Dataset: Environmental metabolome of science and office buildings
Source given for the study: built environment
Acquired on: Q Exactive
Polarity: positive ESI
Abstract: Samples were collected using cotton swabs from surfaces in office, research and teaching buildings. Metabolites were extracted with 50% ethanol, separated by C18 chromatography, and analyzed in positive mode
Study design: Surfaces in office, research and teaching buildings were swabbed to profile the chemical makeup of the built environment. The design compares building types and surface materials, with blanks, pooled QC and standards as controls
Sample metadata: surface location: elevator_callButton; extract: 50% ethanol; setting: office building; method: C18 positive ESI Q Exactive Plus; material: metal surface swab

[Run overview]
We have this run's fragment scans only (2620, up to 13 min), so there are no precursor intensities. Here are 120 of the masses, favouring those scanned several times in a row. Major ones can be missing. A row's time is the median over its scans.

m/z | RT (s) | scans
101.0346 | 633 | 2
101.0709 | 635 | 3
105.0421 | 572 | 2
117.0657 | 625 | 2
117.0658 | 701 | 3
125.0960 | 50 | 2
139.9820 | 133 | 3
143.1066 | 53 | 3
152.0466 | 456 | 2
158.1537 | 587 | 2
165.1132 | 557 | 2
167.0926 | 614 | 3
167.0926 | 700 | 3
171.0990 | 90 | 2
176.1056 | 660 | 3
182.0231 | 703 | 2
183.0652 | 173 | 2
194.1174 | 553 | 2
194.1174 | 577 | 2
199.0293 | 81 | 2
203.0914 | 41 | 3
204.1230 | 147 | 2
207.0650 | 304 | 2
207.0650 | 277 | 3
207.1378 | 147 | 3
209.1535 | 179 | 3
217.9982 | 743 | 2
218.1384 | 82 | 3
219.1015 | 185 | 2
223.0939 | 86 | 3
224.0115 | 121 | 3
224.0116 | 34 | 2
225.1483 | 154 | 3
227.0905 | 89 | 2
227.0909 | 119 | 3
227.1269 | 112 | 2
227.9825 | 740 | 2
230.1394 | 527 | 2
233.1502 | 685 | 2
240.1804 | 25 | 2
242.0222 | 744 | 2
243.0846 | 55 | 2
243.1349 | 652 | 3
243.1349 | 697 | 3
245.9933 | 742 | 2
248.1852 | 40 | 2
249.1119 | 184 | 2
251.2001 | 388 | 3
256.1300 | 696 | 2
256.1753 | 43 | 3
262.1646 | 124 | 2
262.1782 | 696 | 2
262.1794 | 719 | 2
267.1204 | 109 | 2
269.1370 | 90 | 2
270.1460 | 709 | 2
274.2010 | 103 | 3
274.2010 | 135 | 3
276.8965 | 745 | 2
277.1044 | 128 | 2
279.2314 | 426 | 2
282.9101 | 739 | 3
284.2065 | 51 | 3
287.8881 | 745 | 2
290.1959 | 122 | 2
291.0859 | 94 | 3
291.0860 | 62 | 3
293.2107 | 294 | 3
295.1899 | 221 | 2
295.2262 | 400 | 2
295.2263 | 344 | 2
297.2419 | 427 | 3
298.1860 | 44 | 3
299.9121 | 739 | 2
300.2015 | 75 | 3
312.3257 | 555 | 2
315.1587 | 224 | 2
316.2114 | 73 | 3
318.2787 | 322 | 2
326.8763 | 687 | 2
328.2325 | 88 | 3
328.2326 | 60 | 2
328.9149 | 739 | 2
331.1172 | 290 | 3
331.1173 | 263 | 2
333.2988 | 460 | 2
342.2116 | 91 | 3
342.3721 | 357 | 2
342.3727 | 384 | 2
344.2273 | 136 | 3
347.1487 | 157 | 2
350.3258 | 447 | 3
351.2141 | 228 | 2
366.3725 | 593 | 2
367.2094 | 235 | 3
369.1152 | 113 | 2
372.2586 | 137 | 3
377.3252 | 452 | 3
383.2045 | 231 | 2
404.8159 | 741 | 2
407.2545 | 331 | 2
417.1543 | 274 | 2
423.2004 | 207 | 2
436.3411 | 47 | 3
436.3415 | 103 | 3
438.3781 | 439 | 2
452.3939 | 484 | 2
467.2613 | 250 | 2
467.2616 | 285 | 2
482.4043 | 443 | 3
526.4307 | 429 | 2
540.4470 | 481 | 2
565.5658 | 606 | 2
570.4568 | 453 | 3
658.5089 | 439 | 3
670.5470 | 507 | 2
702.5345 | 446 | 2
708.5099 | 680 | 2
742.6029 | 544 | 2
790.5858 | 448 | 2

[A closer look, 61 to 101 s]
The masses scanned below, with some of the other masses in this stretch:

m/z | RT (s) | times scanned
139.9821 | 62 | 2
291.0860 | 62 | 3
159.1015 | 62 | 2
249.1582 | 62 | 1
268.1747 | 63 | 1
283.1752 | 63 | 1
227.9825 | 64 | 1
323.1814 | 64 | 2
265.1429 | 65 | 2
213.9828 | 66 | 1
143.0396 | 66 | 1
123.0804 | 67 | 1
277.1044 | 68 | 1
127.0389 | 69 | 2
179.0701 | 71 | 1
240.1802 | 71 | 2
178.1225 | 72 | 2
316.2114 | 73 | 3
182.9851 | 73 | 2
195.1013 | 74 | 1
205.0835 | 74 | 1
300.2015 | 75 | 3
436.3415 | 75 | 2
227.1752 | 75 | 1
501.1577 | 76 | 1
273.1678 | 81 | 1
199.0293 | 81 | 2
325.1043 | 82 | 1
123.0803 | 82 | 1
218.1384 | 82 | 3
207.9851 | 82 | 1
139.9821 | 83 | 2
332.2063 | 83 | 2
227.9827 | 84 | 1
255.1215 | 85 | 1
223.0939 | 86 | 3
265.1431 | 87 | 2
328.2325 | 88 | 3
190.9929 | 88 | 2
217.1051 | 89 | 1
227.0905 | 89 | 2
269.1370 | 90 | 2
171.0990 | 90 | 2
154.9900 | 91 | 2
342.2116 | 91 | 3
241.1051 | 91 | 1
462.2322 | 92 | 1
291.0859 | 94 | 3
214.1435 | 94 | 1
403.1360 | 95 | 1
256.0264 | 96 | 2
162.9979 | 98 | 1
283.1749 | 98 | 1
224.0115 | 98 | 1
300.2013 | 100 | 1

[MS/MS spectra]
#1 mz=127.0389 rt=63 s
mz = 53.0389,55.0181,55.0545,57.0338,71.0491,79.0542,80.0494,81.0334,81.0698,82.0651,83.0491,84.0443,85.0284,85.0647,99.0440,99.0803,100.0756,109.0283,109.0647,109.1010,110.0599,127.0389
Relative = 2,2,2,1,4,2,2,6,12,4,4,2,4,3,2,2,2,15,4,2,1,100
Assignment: Composition C6H7O3+; not identified further. Confidence 1.00.
Assigned peaks: 53.0389 = C4H5+ loss of C2H2O3 | 55.0181 = C3H3O+ loss of C3H4O2 | 55.0545 = C4H7+ loss of C2O3 | 57.0338 = C3H5O+ loss of C3H2O2 | 71.0491 = C4H7O+ loss of C2O2 | 81.0334 = C5H5O+ loss of CH2O2 | 83.0491 = C5H7O+ loss of CO2 | 85.0284 = C4H5O2+ loss of C2H2O | 99.0440 = C5H7O2+ loss of CO | 109.0283 = C6H5O2+ loss of H2O | 127.0389 = C6H7O3+ precursor

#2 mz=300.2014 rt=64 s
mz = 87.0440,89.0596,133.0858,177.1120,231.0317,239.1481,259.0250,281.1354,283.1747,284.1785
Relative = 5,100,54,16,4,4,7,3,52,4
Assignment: Hexaethylene glycol, OCCOCCOCCOCCOCCOCCO; C12H26O7, [M+NH4]+. No standard was run. Confidence 0.93. Likely class: Organooxygen compounds.
Assigned peaks: 87.0440 = C4H7O2+ | 89.0596 = C4H9O2+ | 133.0858 = C6H13O3+ | 283.1747 = C12H27O7+ loss of NH3
Ranked candidates for C12H26O7 [M+NH4]+: Hexaethylene glycol, OCCOCCOCCOCCOCCOCCO: 0.93 | none of these: 0.07

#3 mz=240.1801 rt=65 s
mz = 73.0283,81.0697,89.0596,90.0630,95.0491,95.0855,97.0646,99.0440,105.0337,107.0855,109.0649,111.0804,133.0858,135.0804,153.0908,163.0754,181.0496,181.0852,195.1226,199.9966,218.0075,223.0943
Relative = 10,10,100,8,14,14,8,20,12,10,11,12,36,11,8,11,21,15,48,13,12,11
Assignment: Ion C10H26NO5+, likely [M+NH4]+ of C10H22O5; structure open. A better scan would help confirm this. Confidence 0.90.
Assigned peaks: 73.0283 = C3H5O2+ | 81.0697 = C6H9+ | 89.0596 = C4H9O2+ | 95.0491 = C6H7O+ | 95.0855 = C7H11+ | 97.0646 = C6H9O+ | 99.0440 = C5H7O2+ | 107.0855 = C8H11+ | 109.0649 = C7H9O+ | 111.0804 = C7H11O+ | 195.1226 = C8H19O5+ loss of C2H7N

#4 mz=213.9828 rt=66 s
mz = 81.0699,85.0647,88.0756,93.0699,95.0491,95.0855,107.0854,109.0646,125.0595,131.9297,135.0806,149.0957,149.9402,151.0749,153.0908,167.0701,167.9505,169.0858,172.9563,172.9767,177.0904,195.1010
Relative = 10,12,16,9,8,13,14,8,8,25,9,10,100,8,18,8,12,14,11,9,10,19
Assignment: Formula: undetermined. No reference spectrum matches.

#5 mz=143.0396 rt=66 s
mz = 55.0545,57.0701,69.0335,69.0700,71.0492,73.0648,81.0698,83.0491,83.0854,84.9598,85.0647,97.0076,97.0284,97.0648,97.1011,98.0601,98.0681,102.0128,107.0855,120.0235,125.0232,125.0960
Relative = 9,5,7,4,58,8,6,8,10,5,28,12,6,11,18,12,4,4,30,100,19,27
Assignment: Low-mass fragments fit 98.0601 C5H8NO+, 97.0648 C6H9O+, 83.0491 C5H7O+, 81.0698 C6H9+, 71.0492 C4H7O+, 69.0335 C4H5O+. Formula: undetermined. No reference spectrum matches.

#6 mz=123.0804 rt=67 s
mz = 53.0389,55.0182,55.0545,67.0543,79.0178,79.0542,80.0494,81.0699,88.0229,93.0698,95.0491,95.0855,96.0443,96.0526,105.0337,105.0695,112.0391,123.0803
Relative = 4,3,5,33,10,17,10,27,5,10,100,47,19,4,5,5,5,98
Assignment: Composition C8H11O+; not identified further. Possibly formed in the source. Confidence 1.00.
Assigned peaks: 53.0389 = C4H5+ loss of C4H6O | 55.0545 = C4H7+ loss of C4H4O | 67.0543 = C5H7+ loss of C3H4O | 79.0178 = C5H3O+ loss of C3H8 | 79.0542 = C6H7+ loss of C2H4O | 81.0699 = C6H9+ loss of C2H2O | 93.0698 = C7H9+ loss of CH2O | 95.0491 = C6H7O+ loss of C2H4 | 95.0855 = C7H11+ loss of CO | 105.0695 = C8H9+ loss of H2O | 123.0803 = C8H11O+ precursor

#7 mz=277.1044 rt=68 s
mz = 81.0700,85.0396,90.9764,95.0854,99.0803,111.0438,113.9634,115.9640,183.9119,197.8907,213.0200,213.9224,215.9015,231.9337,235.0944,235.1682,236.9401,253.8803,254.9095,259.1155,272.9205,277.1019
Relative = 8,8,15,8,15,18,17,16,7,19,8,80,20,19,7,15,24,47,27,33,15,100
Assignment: Low-mass fragments fit 111.0438 C6H7O2+, 99.0803 C6H11O+, 95.0854 C7H11+, 85.0396 C3H5N2O+, 81.0700 C6H9+. Formula: undetermined. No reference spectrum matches.

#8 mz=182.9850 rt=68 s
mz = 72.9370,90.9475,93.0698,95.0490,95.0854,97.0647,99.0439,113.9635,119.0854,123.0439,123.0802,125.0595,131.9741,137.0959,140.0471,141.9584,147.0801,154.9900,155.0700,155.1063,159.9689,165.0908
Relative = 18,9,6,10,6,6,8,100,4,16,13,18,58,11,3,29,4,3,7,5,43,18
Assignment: Reads as iron adduct ion (FeC5H7N2O2+). A better scan would help confirm this. Confidence 0.92.

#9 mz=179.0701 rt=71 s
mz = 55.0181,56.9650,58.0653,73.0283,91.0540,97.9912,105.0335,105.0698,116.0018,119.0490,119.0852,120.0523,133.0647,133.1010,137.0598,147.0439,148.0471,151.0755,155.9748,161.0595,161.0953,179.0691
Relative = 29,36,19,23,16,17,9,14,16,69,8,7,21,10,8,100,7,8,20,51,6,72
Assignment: Ion C10H11O3+, likely [M+H]+ of C10H10O3; structure open. Confidence 0.96.
Assigned peaks: 55.0181 = C3H3O+ | 73.0283 = C3H5O2+ | 91.0540 = C7H7+ loss of C3H4O3 | 105.0335 = C7H5O+ loss of C3H6O2 | 105.0698 = C8H9+ loss of C2H2O3 | 119.0490 = C8H7O+ loss of C2H4O2 | 133.0647 = C9H9O+ loss of CH2O2 | 137.0598 = C8H9O2+ loss of C2H2O | 147.0439 = C9H7O2+ loss of CH4O | 151.0755 = C9H11O2+ loss of CO | 161.0595 = C10H9O2+ loss of H2O | 179.0691 = C10H11O3+ precursor
Ranked candidates for C10H10O3 [M+H]+: Coniferyl aldehyde, COc1cc(C=CC=O)ccc1O: 0.11 | 3-(3-hydroxy-4-methoxyphenyl)prop-2-enal, COc1ccc(C=CC=O)cc1O: 0.06 | Methyl 4-hydroxycinnamate, COC(=O)C=Cc1ccc(O)cc1: 0.03 | none of these: 0.80

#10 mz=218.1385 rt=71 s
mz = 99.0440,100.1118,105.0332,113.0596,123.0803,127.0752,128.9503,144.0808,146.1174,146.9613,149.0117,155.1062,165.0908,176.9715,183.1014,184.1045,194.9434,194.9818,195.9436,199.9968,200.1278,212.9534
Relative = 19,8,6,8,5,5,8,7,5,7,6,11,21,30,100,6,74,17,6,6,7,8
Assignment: Ion C10H20NO4+, likely [M+NH4]+ of C10H16O4; structure open. Confidence 0.99.
Assigned peaks: 99.0440 = C5H7O2+ | 105.0332 = C7H5O+ | 113.0596 = C6H9O2+ | 123.0803 = C8H11O+ | 127.0752 = C7H11O2+ loss of C3H9NO2 | 155.1062 = C9H15O2+ loss of CH5NO2 | 165.0908 = C10H13O2+ loss of 2 H2O + NH3 | 183.1014 = C10H15O3+ loss of H2O + NH3 | 200.1278 = C10H18NO3+ loss of H2O

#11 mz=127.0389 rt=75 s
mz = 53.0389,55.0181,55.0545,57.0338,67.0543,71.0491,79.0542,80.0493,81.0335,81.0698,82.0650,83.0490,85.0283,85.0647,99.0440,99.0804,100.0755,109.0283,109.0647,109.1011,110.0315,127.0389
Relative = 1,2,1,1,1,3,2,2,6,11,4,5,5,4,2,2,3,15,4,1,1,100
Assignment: Composition C6H7O3+; not identified further. Confidence 1.00.
Assigned peaks: 53.0389 = C4H5+ loss of C2H2O3 | 55.0181 = C3H3O+ loss of C3H4O2 | 55.0545 = C4H7+ loss of C2O3 | 57.0338 = C3H5O+ loss of C3H2O2 | 71.0491 = C4H7O+ loss of C2O2 | 81.0335 = C5H5O+ loss of CH2O2 | 83.0490 = C5H7O+ loss of CO2 | 85.0283 = C4H5O2+ loss of C2H2O | 99.0440 = C5H7O2+ loss of CO | 109.0283 = C6H5O2+ loss of H2O | 127.0389 = C6H7O3+ precursor

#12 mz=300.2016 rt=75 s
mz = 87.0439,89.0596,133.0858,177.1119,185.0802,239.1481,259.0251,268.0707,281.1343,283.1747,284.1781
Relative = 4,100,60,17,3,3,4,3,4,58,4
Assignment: Hexaethylene glycol, OCCOCCOCCOCCOCCOCCO; C12H26O7, [M+NH4]+. No standard was run. Confidence 0.93. Likely class: Organooxygen compounds.
Assigned peaks: 89.0596 = C4H9O2+ | 133.0858 = C6H13O3+ | 283.1747 = C12H27O7+ loss of NH3
Ranked candidates for C12H26O7 [M+NH4]+: Hexaethylene glycol, OCCOCCOCCOCCOCCOCCO: 0.93 | none of these: 0.07

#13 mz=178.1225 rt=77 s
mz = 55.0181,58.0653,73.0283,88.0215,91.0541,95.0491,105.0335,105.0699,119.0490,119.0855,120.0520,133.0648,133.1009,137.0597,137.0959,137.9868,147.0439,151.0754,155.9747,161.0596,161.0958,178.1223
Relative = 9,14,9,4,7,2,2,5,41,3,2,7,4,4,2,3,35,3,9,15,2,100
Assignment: Composition C11H16NO+; not identified further. Confidence 0.94.
Assigned peaks: 55.0181 = C3H3O+ | 58.0653 = C3H8N+ | 91.0541 = C7H7+ loss of C4H9NO | 95.0491 = C6H7O+ loss of C5H9N | 105.0335 = C7H5O+ loss of C4H11N | 105.0699 = C8H9+ loss of C3H7NO | 119.0490 = C8H7O+ loss of C3H9N | 119.0855 = C9H11+ loss of C2H5NO | 133.0648 = C9H9O+ loss of C2H7N | 133.1009 = C10H13+ loss of CH3NO | 137.0959 = C9H13O+ loss of C2H3N | 161.0958 = C11H13O+ loss of NH3 | 178.1223 = C11H16NO+ precursor
Ranked candidates for C11H16NO [M]+: trimethyl(phenacyl)azanium, C[N+](C)(C)CC(=O)c1ccccc1: 0.33 | none of these: 0.67

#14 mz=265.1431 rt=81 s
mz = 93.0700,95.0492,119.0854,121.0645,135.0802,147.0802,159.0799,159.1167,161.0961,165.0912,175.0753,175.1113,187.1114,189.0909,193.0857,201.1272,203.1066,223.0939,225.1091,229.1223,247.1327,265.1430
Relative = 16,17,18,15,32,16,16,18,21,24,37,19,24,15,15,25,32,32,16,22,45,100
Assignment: Composition C15H21O4+; not identified further. Confidence 1.00.
Assigned peaks: 93.0700 = C7H9+ | 95.0492 = C6H7O+ | 119.0854 = C9H11+ | 121.0645 = C8H9O+ | 135.0802 = C9H11O+ | 147.0802 = C10H11O+ | 159.0799 = C11H11O+ | 159.1167 = C12H15+ | 161.0961 = C11H13O+ | 165.0912 = C10H13O2+ | 175.0753 = C11H11O2+ loss of C4H10O2 | 175.1113 = C12H15O+ loss of C3H6O3 | 187.1114 = C13H15O+ loss of C2H6O3 | 189.0909 = C12H13O2+ loss of C3H8O2 | 193.0857 = C11H13O3+ loss of C4H8O | 201.1272 = C14H17O+ loss of CH2O2 + H2O | 203.1066 = C13H15O2+ loss of C2H6O2 | 229.1223 = C15H17O2+ loss of 2 H2O | 247.1327 = C15H19O3+ loss of H2O | 265.1430 = C15H21O4+ precursor

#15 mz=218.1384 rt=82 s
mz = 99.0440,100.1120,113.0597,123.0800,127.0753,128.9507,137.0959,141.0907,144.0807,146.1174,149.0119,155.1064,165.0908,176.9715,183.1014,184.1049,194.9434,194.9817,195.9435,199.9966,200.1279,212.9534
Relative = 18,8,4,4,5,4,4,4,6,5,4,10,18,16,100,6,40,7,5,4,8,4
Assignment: Ion C10H20NO4+, likely [M+NH4]+ of C10H16O4; structure open. Confidence 0.99.
Assigned peaks: 99.0440 = C5H7O2+ | 123.0800 = C8H11O+ | 127.0753 = C7H11O2+ loss of C3H9NO2 | 155.1064 = C9H15O2+ loss of CH5NO2 | 165.0908 = C10H13O2+ loss of 2 H2O + NH3 | 183.1014 = C10H15O3+ loss of H2O + NH3 | 200.1279 = C10H18NO3+ loss of H2O

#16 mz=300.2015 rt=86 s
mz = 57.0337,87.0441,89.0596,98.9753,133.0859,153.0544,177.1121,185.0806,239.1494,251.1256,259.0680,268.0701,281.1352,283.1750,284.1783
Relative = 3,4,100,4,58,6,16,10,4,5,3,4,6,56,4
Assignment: Hexaethylene glycol, OCCOCCOCCOCCOCCOCCO; C12H26O7, [M+NH4]+. No standard was run. Confidence 0.91. Likely class: Organooxygen compounds.
Assigned peaks: 87.0441 = C4H7O2+ | 89.0596 = C4H9O2+ | 133.0859 = C6H13O3+ | 153.0544 = C8H9O3+ | 283.1750 = C12H27O7+ loss of NH3
Ranked candidates for C12H26O7 [M+NH4]+: Hexaethylene glycol, OCCOCCOCCOCCOCCOCCO: 0.91 | none of these: 0.09

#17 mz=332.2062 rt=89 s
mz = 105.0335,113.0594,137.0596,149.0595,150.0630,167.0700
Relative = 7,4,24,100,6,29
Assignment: Ion C16H30NO6+, likely [M+NH4]+ of C16H26O6; structure open. A better scan would help confirm this. Confidence 0.72.
Assigned peaks: 105.0335 = C7H5O+ | 137.0596 = C8H9O2+ | 149.0595 = C9H9O2+ | 167.0700 = C9H11O3+

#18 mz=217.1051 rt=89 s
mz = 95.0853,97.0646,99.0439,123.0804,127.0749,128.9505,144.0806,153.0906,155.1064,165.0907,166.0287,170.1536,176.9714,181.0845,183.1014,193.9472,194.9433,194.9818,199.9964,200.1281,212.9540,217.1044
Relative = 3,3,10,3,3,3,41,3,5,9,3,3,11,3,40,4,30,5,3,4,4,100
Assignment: Low-mass fragments fit 155.1064 C9H15O2+, 127.0749 C7H11O2+, 123.0804 C8H11O+, 99.0439 C5H7O2+, 97.0646 C6H9O+, 95.0853 C7H11+. Formula: undetermined. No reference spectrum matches.

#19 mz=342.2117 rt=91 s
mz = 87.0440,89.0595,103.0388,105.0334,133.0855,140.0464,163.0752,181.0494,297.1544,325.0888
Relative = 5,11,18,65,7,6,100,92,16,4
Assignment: Ion C14H32NO8+, likely [M+NH4]+ of C14H28O8; structure open. A better scan would help confirm this. Confidence 0.88.
Assigned peaks: 87.0440 = C4H7O2+ | 89.0595 = C4H9O2+ | 103.0388 = C4H7O3+ | 105.0334 = C7H5O+ | 133.0855 = C6H13O3+ | 163.0752 = C10H11O2+ | 181.0494 = C9H9O4+ | 297.1544 = C12H25O8+ loss of C2H7N

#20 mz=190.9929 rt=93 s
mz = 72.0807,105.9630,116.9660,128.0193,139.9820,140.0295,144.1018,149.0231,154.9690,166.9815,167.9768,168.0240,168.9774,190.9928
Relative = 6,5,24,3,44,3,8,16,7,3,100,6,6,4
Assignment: Likely inorganic or metal-containing ion. Confidence 0.80.

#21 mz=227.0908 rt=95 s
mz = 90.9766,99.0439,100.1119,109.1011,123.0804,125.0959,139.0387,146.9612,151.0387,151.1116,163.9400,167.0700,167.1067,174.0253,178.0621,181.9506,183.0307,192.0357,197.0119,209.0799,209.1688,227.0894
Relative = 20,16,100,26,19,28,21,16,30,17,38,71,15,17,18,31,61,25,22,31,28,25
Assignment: Ion C11H15O5+, likely [M+H]+ of C11H14O5; structure open.

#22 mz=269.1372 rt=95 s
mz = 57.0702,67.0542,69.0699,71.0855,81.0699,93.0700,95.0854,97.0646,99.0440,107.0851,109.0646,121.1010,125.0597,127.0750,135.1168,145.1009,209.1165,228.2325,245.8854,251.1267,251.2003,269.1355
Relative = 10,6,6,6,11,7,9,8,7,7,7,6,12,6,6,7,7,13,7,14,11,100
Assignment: Neutral losses: H2O to 251.1267, C2H4O2 to 209.1165, C6H10O5 to 107.0851. Low-mass fragments fit 145.1009 C11H13+, 135.1168 C10H15+, 127.0750 C7H11O2+, 125.0597 C7H9O2+, 121.1010 C9H13+, 109.0646 C7H9O+, 107.0851 C8H11+, 99.0440 C5H7O2+, 97.0646 C6H9O+, 95.0854 C7H11+, 93.0700 C7H9+, 81.0699 C6H9+, 71.0855 C5H11+, 69.0699 C5H9+, 67.0542 C5H7+, 57.0702 C4H9+. Formula: undetermined. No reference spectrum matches.

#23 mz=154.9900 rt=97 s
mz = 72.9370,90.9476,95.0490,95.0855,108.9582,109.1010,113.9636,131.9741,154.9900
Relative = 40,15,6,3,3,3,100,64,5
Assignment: Likely inorganic or metal-containing ion. Confidence 0.80.

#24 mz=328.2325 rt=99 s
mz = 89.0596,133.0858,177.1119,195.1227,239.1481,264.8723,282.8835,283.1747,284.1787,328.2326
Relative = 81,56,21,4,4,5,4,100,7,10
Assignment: Tentatively CCOCCOCCOCCOCCOCCOCCO (C14H30O7, [M+NH4]+). Confidence 0.62. Likely class: Organooxygen compounds.
Assigned peaks: 89.0596 = C4H9O2+ | 133.0858 = C6H13O3+ | 177.1119 = C8H17O4+ | 195.1227 = C8H19O5+ | 239.1481 = C10H23O6+ loss of C4H11NO | 283.1747 = C12H27O7+ loss of C2H7N | 328.2326 = C14H34NO7+ precursor
Ranked candidates for C14H30O7 [M+NH4]+: CCOCCOCCOCCOCCOCCOCCO: 0.62 | none of these: 0.38

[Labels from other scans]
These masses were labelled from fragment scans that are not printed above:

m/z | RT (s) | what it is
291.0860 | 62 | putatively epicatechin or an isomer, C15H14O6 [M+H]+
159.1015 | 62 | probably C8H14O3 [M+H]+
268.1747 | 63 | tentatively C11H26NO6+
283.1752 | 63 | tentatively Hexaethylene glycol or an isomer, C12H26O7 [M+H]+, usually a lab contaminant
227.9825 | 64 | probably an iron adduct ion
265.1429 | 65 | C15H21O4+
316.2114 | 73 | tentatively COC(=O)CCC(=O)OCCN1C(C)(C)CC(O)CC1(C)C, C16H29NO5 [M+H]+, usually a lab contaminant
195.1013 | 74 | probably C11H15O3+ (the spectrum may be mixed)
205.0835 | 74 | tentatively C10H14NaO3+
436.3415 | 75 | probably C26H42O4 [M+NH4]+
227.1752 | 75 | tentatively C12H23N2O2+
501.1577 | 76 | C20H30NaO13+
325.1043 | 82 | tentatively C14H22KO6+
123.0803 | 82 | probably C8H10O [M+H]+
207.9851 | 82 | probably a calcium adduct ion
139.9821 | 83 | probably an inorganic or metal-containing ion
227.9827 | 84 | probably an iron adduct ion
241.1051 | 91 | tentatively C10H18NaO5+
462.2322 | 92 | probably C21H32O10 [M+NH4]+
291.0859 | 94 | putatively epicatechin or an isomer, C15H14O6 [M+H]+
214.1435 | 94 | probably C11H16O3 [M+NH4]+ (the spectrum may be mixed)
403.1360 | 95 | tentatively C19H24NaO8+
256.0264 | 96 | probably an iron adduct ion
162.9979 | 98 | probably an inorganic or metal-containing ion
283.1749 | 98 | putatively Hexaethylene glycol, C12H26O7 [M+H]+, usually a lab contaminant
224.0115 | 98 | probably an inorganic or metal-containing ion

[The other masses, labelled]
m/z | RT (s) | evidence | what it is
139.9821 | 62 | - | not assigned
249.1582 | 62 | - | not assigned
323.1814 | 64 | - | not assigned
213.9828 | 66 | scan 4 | not assigned
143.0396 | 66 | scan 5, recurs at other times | not assigned (perhaps background, or a peak's tail)
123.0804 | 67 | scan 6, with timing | probably [M+H-2H2O]+ of the molecule that gives 159.1015 (C8H14O3)
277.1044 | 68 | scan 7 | not assigned
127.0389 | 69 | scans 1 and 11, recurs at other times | C6H7O3+ (perhaps background, or a peak's tail)
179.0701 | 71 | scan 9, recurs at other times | probably C10H10O3 [M+H]+ (perhaps background, or a peak's tail)
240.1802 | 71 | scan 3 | probably C10H22O5 [M+NH4]+
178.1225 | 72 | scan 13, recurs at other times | C11H16NO+ (perhaps background, or a peak's tail)
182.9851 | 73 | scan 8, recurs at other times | probably an iron adduct ion (perhaps background, or a peak's tail)
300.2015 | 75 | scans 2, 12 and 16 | Hexaethylene glycol, C12H26O7 [M+NH4]+, usually a lab contaminant
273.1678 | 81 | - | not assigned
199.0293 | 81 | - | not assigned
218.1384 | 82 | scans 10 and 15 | probably C10H16O4 [M+NH4]+
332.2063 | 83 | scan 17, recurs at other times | probably C16H26O6 [M+NH4]+ (perhaps background, or a peak's tail)
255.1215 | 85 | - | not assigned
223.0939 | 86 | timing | probably [M+Na]+ of the molecule that gives 218.1384 (C10H16O4)
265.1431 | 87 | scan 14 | C15H21O4+
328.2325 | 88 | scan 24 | tentatively CCOCCOCCOCCOCCOCCOCCO, C14H30O7 [M+NH4]+, usually a lab contaminant
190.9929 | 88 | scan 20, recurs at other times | probably an inorganic or metal-containing ion (perhaps background, or a peak's tail)
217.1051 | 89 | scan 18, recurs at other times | not assigned (perhaps background, or a peak's tail)
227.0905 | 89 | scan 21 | probably C11H14O5 [M+H]+
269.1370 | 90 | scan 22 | not assigned
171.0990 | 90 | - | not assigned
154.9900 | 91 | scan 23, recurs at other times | probably an inorganic or metal-containing ion (perhaps background, or a peak's tail)
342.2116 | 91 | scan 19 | probably C14H28O8 [M+NH4]+
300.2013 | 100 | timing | probably [M+NH4]+ of the molecule that gives 283.1749 (putatively Hexaethylene glycol), usually a lab contaminant

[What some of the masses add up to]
- At 62 s, 2 masses probably come from one molecule, C8H14O3: 159.1015 [M+H]+ and 123.0804 [M+H-2H2O]+.
- At 82 s, 2 masses probably come from one molecule, C10H16O4: 218.1384 [M+NH4]+ and 223.0939 [M+Na]+.
- At 98 s, 2 masses probably come from one molecule, putatively Hexaethylene glycol (C12H26O7), usually a lab contaminant: 283.1749 [M+H]+ and 300.2013 [M+NH4]+.